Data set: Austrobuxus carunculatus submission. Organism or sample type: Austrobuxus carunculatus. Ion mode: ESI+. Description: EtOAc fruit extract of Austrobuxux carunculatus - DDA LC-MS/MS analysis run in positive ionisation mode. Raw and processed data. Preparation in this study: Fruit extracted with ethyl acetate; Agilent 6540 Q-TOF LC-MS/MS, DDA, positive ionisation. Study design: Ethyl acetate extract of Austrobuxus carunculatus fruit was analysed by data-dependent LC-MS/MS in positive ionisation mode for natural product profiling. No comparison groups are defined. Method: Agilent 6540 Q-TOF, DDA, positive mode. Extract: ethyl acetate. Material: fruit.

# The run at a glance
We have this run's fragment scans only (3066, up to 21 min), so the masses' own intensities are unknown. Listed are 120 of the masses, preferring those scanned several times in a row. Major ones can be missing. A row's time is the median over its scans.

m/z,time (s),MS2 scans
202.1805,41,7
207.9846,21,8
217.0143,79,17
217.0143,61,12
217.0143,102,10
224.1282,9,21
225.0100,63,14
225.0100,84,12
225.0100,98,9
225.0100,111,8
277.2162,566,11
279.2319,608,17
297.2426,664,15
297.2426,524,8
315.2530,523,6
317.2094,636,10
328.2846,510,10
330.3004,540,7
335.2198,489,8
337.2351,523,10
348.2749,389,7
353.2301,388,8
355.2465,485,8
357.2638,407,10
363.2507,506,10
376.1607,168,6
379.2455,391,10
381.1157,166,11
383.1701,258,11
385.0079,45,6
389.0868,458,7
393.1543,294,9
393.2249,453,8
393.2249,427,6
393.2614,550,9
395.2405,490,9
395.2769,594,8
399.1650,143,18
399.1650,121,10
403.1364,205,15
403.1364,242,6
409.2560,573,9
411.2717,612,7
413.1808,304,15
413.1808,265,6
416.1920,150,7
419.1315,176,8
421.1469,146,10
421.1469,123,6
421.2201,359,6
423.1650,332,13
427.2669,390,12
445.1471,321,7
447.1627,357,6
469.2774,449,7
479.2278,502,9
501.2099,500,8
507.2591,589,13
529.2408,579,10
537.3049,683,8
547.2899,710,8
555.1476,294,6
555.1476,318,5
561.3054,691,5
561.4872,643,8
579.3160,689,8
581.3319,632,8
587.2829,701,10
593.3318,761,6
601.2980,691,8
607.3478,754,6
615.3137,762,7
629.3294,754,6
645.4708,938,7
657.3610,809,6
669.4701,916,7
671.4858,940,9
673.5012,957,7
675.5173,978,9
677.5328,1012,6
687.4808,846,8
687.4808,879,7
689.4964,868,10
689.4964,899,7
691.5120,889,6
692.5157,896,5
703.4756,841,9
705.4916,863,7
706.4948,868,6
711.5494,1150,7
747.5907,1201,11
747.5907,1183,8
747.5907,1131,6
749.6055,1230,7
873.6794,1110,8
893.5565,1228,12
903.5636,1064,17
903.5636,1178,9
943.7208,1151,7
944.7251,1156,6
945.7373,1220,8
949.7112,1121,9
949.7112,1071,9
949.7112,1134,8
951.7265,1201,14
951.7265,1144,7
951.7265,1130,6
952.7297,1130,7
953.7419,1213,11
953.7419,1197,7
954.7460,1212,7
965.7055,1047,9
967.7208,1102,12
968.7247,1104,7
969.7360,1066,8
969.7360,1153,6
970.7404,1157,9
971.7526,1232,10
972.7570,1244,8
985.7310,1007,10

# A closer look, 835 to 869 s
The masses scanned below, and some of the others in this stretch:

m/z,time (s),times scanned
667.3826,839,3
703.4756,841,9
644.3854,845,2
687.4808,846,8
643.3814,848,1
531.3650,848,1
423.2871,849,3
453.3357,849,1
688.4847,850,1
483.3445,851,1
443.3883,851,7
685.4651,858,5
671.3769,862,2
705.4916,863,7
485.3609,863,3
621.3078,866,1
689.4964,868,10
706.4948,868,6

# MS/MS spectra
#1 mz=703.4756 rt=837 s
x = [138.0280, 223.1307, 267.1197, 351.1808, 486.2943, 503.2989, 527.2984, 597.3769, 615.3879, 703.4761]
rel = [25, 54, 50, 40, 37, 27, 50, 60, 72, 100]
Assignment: No annotation.

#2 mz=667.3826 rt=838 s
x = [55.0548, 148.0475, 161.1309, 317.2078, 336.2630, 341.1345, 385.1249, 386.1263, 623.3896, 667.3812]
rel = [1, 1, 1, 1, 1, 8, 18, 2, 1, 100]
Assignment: The ion is C37H56NaO9+.
Peak assignments: 55.0548 C4H7+; 317.2078 C18H30NaO3+; 341.1345 C18H22NaO5+; 385.1249 C19H22NaO7+; 623.3896 C36H56NaO7+; 667.3812 precursor

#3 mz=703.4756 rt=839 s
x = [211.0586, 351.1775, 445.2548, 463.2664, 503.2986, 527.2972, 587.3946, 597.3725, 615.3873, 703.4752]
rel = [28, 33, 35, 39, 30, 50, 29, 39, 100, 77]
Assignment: No annotation.

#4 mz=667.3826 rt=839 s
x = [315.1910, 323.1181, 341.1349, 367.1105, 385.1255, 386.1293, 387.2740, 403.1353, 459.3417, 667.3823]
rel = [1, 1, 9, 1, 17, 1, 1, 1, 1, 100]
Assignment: The ion is C37H56NaO9+.
Peak assignments: 341.1349 C18H22NaO5+; 385.1255 C19H22NaO7+; 387.2740 C21H39O6+; 403.1353 C19H24NaO8+; 667.3823 precursor

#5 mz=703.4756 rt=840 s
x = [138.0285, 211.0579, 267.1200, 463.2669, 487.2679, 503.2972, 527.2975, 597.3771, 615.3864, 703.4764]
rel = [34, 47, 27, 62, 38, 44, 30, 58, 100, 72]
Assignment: Unassigned.

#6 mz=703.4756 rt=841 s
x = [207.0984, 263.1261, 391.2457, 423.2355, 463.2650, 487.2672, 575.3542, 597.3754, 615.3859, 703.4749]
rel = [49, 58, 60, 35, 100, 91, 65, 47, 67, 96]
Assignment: Unknown.

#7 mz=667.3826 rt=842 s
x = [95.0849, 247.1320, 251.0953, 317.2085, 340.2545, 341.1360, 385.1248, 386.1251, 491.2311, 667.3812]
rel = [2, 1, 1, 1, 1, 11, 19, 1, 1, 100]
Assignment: Ion formula probably C37H56NaO9+.
Peak assignments: 95.0849 C7H11+; 247.1320 C15H19O3+; 317.2085 C18H30NaO3+; 341.1360 C18H22NaO5+; 385.1248 C19H22NaO7+; 667.3812 precursor

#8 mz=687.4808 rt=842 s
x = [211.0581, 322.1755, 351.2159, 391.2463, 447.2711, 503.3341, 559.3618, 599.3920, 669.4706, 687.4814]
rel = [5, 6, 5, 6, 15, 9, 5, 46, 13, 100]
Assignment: Ion formula probably C39H68NaO8+.
Peak assignments: 211.0581 C8H12NaO5+; 351.2159 C20H31O5+; 447.2711 C24H40NaO6+; 559.3618 C31H52NaO7+; 599.3920 C34H56NaO7+; 669.4706 C39H66NaO7+; 687.4814 precursor

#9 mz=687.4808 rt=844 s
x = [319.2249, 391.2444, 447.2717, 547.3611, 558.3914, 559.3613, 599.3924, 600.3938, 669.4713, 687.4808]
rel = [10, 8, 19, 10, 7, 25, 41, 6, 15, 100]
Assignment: Unknown.

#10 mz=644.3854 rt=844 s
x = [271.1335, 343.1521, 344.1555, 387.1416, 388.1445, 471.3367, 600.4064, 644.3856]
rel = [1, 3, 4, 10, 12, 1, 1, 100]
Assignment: Ion formula probably C35H56NaO9+. The selected precursor is its M+1 isotope peak.

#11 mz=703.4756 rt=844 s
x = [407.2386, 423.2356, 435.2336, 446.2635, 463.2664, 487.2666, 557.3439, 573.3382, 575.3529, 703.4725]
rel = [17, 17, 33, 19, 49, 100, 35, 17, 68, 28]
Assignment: Formula candidates: C39H68NaO9+ 0.38.

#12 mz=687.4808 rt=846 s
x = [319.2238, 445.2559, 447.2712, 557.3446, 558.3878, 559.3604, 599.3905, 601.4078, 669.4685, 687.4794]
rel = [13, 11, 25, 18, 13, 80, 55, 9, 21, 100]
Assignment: Losses from the precursor: H2O to 669.4685. Formula candidates: C39H68NaO8+ 0.46.

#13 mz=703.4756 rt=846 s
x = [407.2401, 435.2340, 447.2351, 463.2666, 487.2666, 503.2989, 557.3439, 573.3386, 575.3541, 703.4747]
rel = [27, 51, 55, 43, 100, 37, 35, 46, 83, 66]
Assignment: Unknown.

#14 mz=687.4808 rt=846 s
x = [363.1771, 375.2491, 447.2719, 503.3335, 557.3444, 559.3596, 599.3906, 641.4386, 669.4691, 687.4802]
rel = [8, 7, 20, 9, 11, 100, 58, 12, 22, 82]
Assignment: Losses from the precursor: H2O to 669.4691, C2H6O to 641.4386.

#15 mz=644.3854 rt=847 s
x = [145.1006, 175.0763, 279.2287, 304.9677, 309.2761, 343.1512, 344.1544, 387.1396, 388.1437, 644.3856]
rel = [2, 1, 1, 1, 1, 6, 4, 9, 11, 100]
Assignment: Ion formula probably C35H56NaO9+. The selected precursor is its M+1 isotope peak.

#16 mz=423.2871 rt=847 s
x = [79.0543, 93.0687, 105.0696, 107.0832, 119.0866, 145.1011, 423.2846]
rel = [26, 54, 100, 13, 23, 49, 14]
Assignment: Small ions: 145.1011 C11H13+, 105.0696 C8H9+, 79.0543 C6H7+.

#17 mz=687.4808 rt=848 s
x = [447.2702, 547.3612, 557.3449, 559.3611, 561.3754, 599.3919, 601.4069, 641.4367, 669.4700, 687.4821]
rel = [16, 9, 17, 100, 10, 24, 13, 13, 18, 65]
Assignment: Losses from the precursor: H2O to 669.4700, C2H6O to 641.4367. Formula candidates: C39H68NaO8+ 0.78. If right, neutral C39H68O8, [M+Na]+. If C39H68NaO8+: fragments: 669.4700 C39H66NaO7+, 641.4367 C37H62NaO7+, 599.3919 C34H56NaO7+, 561.3754 C31H54NaO7+, 559.3611 C31H52NaO7+, 557.3449 C31H50NaO7+, 447.2702 C24H40NaO6+.

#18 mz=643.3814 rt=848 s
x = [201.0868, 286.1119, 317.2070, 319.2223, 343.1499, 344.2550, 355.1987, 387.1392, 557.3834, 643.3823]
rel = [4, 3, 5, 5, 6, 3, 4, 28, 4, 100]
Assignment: Ion formula probably C35H56NaO9+.

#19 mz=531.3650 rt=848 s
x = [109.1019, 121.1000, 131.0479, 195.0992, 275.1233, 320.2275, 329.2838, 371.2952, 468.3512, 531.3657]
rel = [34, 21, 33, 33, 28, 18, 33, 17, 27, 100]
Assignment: Ion formula probably C30H52NaO6+.
Peak assignments: 109.1019 C8H13+; 195.0992 C9H16NaO3+; 329.2838 C23H37O+; 371.2952 C25H39O2+; 531.3657 precursor

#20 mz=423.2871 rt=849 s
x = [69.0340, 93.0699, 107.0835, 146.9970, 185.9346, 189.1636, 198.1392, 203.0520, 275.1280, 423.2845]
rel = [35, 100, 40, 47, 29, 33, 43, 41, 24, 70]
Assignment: Tentatively testosterone enanthate, CCCCCCC(=O)OC1CCC2C3CCC4=CC(=O)CCC4(C)C3CCC12C (C26H40O3, [M+Na]+).
Peak assignments: 69.0340 C4H5O+; 93.0699 C7H9+; 189.1636 C14H21+; 198.1392 C15H18+•; 423.2845 precursor
Ranked candidates for C26H40O3 [M+Na]+: testosterone enanthate, CCCCCCC(=O)OC1CCC2C3CCC4=CC(=O)CCC4(C)C3CCC12C 0.61; other 0.39

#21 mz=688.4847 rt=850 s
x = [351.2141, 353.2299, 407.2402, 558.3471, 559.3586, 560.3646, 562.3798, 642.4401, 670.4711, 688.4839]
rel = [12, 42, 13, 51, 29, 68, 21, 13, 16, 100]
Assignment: Losses from the precursor: C2H6O to 642.4401.

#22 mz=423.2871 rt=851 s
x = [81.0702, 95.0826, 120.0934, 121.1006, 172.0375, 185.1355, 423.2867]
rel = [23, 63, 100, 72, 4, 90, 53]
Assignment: Tentatively testosterone enanthate, CCCCCCC(=O)OC1CCC2C3CCC4=CC(=O)CCC4(C)C3CCC12C (C26H40O3, [M+Na]+).
Peak assignments: 81.0702 C6H9+; 120.0934 C9H12+•; 121.1006 C9H13+; 423.2867 precursor
Ranked candidates for C26H40O3 [M+Na]+: testosterone enanthate, CCCCCCC(=O)OC1CCC2C3CCC4=CC(=O)CCC4(C)C3CCC12C 0.61; other 0.39

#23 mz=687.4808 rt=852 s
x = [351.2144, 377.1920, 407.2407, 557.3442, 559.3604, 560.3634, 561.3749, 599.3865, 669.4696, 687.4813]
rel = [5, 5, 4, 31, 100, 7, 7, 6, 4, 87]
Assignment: Formula candidates: C39H68NaO8+ 0.39.

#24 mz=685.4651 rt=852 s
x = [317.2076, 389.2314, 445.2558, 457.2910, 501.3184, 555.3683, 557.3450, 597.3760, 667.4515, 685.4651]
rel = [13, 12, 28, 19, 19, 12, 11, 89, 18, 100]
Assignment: Ion formula probably C39H66NaO8+.
Peak assignments: 317.2076 C18H30NaO3+; 389.2314 C23H33O5+; 445.2558 C24H38NaO6+; 457.2910 C26H42NaO5+; 501.3184 C28H46NaO6+; 557.3450 C31H50NaO7+; 597.3760 C34H54NaO7+; 667.4515 C39H64NaO7+; 685.4651 precursor

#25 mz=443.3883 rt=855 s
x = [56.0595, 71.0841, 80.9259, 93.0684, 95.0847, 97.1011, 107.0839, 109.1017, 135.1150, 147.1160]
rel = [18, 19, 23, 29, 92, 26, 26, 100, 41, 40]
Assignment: The ion is C30H51O2+.
Peak assignments: 95.0847 C7H11+; 97.1011 C7H13+; 109.1017 C8H13+; 147.1160 C11H15+
Ranked candidates: Protopanaxadiol, CC(C)=CCCC(C)(O)C1CCC2(C)C1C(O)CC1C3(C)CCC(O)C(C)(C)C3CCC12C as [M+H-H2O]+ 0.10; Betulin, C=C(C)C1CCC2(CO)CCC3(C)C(CCC4C5(C)CCC(O)C(C)(C)C5CCC43C)C12 as [M+H]+ 0.05; other 0.85

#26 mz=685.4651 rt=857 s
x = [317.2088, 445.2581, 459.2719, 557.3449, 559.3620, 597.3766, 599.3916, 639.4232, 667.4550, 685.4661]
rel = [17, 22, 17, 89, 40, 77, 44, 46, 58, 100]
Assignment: Losses from the precursor: H2O to 667.4550, C2H6O to 639.4232.

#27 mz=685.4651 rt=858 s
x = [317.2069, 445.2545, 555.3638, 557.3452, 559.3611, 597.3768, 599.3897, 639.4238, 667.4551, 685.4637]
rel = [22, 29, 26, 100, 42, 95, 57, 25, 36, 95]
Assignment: Losses from the precursor: H2O to 667.4551, C2H6O to 639.4238. Formula candidates: C39H66NaO8+ 0.81. If right, neutral C39H66O8, [M+Na]+. If C39H66NaO8+: fragments: 667.4551 C39H64NaO7+, 639.4238 C37H60NaO7+, 599.3897 C34H56NaO7+, 597.3768 C34H54NaO7+, 557.3452 C31H50NaO7+, 555.3638 C32H52NaO6+, 445.2545 C24H38NaO6+.

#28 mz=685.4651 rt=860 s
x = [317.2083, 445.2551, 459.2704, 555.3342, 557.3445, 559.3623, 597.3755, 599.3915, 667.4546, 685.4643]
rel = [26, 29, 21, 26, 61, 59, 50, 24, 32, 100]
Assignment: Losses from the precursor: H2O to 667.4546.

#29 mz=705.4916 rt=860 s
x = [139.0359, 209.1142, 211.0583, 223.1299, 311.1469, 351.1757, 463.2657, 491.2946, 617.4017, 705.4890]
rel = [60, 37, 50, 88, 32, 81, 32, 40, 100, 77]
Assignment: No annotation.

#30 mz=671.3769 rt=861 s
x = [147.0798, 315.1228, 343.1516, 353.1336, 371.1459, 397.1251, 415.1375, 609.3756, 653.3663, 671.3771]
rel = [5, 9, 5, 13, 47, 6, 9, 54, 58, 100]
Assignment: Ion C36H56NaO10+, likely [M+Na]+ of C36H56O10; structure open. Class: Prenol lipids.
Peak assignments: 147.0798 C10H11O+; 315.1228 C18H19O5+; 343.1516 C18H24NaO5+; 371.1459 C19H24NaO6+; 397.1251 C20H22NaO7+; 415.1375 C20H24NaO8+; 609.3756 C35H54NaO7+; 653.3663 C36H54NaO9+; 671.3771 precursor

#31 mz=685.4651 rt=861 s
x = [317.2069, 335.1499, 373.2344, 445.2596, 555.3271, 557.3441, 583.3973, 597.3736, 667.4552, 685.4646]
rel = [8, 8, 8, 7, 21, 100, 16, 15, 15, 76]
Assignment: Losses from the precursor: H2O to 667.4552.

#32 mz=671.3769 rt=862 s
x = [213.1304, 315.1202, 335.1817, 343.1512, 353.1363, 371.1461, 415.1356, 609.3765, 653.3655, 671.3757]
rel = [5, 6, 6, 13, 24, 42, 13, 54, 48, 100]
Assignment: Ion C36H56NaO10+, likely [M+Na]+ of C36H56O10; structure open.
Peak assignments: 315.1202 C16H20NaO5+; 335.1817 C17H28NaO5+; 343.1512 C18H24NaO5+; 353.1363 C19H22NaO5+; 371.1461 C19H24NaO6+; 415.1356 C20H24NaO8+; 609.3765 C35H54NaO7+; 653.3655 C36H54NaO9+; 671.3757 precursor

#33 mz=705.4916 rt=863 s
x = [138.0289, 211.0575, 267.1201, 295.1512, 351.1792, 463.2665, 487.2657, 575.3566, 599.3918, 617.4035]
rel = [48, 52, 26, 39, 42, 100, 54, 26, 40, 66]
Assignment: No confident match or formula.

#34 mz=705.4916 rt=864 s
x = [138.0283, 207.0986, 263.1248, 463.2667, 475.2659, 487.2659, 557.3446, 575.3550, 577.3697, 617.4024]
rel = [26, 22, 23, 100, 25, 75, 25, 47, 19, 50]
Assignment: No confident match or formula.

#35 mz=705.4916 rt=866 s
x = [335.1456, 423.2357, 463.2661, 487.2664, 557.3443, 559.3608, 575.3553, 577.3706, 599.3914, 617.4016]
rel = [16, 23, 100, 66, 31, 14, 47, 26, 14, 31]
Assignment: Not annotated.

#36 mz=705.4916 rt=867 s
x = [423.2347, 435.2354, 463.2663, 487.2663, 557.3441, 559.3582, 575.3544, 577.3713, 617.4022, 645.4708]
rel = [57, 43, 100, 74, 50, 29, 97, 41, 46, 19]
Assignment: Losses from the precursor: C2H4O2 to 645.4708.

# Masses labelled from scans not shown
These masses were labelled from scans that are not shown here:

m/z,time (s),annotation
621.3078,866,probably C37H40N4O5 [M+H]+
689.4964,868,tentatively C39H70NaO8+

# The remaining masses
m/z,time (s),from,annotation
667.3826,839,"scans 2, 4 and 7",C37H56NaO9+
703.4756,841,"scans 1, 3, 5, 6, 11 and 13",unknown
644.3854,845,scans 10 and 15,perhaps an isotope peak of C35H56NaO9+
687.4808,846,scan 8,tentatively C39H68NaO8+
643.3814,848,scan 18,tentatively C35H56NaO9+
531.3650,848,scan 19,tentatively C30H52NaO6+
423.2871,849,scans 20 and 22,"tentatively testosterone enanthate, C26H40O3 [M+Na]+"
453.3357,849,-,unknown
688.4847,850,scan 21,unknown
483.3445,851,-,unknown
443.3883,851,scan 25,C30H51O2+
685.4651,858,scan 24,tentatively C39H66NaO8+
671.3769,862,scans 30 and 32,probably C36H56O10 [M+Na]+
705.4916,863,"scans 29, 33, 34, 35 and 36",unknown
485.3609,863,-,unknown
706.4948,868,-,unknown